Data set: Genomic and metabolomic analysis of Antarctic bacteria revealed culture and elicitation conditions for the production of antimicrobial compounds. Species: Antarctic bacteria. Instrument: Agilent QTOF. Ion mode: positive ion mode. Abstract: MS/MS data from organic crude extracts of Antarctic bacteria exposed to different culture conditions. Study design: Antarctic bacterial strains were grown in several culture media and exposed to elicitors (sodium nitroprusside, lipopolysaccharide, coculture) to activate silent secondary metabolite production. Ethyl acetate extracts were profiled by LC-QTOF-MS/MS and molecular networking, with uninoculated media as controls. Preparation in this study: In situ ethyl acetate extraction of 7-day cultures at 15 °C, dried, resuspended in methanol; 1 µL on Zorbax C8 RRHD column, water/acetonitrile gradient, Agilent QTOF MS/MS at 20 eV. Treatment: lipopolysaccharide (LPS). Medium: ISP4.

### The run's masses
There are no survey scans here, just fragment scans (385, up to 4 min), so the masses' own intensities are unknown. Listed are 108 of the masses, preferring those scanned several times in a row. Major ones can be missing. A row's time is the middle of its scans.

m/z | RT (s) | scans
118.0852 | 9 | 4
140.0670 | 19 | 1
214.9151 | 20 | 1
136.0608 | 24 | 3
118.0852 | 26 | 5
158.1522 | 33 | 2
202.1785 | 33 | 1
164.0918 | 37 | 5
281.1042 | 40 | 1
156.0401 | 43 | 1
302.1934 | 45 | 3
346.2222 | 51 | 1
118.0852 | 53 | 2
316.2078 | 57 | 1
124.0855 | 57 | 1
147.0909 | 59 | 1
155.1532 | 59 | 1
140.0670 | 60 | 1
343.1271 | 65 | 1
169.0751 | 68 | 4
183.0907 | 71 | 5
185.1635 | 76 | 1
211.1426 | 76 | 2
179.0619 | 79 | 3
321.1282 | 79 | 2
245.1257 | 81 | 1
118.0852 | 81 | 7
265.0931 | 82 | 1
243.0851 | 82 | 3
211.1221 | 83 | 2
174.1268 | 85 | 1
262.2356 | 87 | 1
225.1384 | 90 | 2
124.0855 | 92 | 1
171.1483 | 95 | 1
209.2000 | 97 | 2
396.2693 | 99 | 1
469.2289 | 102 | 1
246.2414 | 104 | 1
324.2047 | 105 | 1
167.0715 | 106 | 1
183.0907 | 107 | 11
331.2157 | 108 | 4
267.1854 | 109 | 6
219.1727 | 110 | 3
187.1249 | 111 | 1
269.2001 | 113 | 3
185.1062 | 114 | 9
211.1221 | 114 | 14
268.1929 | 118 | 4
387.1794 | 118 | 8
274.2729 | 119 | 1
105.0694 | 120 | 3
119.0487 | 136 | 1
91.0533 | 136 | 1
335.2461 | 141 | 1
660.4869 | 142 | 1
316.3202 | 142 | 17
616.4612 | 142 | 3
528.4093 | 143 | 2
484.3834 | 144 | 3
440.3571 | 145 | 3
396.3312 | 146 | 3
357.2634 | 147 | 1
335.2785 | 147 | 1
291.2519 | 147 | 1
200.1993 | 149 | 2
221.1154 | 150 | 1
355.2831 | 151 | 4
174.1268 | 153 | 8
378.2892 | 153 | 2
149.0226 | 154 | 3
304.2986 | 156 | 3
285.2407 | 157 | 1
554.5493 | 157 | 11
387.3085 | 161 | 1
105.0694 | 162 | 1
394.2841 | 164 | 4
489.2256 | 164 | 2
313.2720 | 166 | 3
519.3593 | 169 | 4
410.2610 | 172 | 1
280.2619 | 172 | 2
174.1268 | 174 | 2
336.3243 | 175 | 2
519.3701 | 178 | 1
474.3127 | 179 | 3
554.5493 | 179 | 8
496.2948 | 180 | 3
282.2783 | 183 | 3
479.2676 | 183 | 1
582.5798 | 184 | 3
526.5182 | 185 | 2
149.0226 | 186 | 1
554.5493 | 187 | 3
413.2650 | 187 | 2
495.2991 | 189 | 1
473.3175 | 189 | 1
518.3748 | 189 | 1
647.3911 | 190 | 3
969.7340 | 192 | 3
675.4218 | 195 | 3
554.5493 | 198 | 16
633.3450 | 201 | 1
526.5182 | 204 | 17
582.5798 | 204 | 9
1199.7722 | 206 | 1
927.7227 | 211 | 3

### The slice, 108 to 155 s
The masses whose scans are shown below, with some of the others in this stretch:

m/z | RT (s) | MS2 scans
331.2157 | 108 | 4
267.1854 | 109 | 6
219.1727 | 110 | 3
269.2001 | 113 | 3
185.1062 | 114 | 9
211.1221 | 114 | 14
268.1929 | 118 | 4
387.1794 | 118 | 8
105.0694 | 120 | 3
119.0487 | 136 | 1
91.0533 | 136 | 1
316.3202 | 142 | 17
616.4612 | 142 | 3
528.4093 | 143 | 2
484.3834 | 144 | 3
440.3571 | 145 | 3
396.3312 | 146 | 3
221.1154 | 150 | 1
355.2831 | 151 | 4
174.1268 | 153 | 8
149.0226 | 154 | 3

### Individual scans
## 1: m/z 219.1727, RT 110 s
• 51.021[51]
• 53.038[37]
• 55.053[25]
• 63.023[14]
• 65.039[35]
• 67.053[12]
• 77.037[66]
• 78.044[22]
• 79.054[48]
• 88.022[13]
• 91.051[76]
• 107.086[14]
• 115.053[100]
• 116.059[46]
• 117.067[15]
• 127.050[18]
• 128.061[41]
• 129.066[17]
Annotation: Ion formula C15H23O+; adduct and structure open.
Peak formulas, by exact mass: 115.053 C9H7+ | 107.086 C8H11+ | 79.054 C6H7+ | 77.037 C6H5+ | 67.053 C5H7+ | 65.039 C5H5+ | 63.023 C5H3+ | 55.053 C4H7+ | 53.038 C4H5+ | 51.021 C4H3+

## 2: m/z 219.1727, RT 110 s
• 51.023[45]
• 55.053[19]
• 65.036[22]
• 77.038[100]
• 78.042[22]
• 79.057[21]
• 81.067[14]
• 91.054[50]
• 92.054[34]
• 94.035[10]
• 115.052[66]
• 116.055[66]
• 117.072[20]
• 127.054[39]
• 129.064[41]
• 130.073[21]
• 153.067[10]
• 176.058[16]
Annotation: Ion formula C15H23O+; adduct and structure open. A better scan would help confirm this. Some main peaks are unassigned, so the spectrum may be mixed.

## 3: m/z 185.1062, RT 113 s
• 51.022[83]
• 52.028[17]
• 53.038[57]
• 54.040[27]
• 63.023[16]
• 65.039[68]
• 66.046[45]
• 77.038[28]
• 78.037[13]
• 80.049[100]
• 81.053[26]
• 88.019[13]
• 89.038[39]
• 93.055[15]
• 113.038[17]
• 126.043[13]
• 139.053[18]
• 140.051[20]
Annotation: Likely formula C12H12N2 ([M+H]+, ion C12H13N2+).
Peak formulas, by exact mass: 139.053 C11H7+ (loss of CH6N2) | 113.038 C9H5+ (loss of C3H8N2) | 89.038 C7H5+ (loss of C5H8N2) | 80.049 C5H6N+ | 77.038 C6H5+ | 65.039 C5H5+ | 63.023 C5H3+ | 53.038 C4H5+ | 51.022 C4H3+

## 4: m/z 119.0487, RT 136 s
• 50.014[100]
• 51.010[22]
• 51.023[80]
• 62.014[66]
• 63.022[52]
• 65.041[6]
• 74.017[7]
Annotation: Ion formula C8H7O+; adduct and structure open.
Peak formulas, by exact mass: 63.022 C5H3+ (loss of C3H4O) | 51.023 C4H3+ (loss of C4H4O)

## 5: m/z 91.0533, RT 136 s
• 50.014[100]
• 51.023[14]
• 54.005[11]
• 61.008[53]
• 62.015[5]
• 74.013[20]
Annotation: Tentative composition C7H7+.
Peak formulas, by exact mass: 51.023 C4H3+ (loss of C3H4)

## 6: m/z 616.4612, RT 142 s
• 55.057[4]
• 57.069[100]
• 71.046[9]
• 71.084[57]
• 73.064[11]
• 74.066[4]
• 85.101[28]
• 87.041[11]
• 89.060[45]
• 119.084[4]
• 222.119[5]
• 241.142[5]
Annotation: Likely formula C30H62O11 ([M+NH4]+, ion C30H66NO11+). Class: Organooxygen compounds.
Structure candidates for C30H62O11 [M+NH4]+, most likely first: CCCCCCCCCCOCCOCCOCCOCCOCCOCCOCCOCCOCCOCCO: 0.49 | not listed: 0.51
Peak formulas, by exact mass: 241.142 C13H21O4+ | 119.084 C9H11+ | 89.060 C4H9O2+ | 85.101 C6H13+ | 73.064 C4H9O+ | 71.084 C5H11+ | 57.069 C4H9+

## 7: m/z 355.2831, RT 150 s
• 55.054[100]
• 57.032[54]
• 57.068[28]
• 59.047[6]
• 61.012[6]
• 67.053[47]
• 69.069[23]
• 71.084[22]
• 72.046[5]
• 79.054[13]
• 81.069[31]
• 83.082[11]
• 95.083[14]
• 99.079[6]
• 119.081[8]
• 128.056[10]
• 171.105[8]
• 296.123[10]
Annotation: Ion formula C21H39O4+; adduct and structure open.
Peak formulas, by exact mass: 99.079 C6H11O+ | 81.069 C6H9+ | 79.054 C6H7+ | 71.084 C5H11+ | 69.069 C5H9+ | 67.053 C5H7+ | 57.032 C3H5O+ | 55.054 C4H7+

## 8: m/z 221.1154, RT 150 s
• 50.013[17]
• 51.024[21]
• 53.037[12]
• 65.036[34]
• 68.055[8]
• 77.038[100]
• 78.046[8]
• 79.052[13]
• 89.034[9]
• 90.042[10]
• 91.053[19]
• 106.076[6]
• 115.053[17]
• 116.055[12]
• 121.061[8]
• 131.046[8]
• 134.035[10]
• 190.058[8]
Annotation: Likely formula C13H16O3 ([M+H]+, ion C13H17O3+).
Peak formulas, by exact mass: 115.053 C9H7+ | 91.053 C7H7+ | 79.052 C6H7+ | 77.038 C6H5+ | 53.037 C4H5+ | 51.024 C4H3+

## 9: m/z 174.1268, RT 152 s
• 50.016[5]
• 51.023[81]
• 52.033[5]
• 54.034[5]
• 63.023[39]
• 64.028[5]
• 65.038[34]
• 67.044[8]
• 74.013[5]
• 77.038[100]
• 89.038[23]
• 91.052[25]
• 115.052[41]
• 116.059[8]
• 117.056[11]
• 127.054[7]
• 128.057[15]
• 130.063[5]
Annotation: Ion formula C12H16N+; adduct and structure open.
Peak formulas, by exact mass: 115.052 C9H7+ (loss of C3H9N) | 89.038 C7H5+ (loss of C5H11N) | 77.038 C6H5+ (loss of C6H11N) | 65.038 C5H5+ | 63.023 C5H3+ | 54.034 C3H4N+ | 51.023 C4H3+

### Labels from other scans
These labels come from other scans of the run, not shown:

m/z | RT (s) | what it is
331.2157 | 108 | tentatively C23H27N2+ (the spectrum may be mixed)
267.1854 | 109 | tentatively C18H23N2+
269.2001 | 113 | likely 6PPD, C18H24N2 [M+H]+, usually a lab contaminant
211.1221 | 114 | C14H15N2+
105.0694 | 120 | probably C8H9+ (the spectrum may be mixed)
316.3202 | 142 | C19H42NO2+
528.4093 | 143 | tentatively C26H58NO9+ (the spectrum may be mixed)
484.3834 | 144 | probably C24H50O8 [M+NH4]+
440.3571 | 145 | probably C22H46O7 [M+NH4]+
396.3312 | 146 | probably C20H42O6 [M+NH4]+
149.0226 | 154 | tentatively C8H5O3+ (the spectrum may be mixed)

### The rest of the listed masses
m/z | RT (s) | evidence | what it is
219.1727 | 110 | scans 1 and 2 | C15H23O+
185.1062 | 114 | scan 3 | probably C12H12N2 [M+H]+
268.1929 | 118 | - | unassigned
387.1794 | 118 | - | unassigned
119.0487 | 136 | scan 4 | C8H7O+
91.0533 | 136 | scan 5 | tentatively C7H7+
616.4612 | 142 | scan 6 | probably C30H62O11 [M+NH4]+
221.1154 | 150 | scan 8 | probably C13H16O3 [M+H]+
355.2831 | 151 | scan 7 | C21H39O4+
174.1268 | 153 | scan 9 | C12H16N+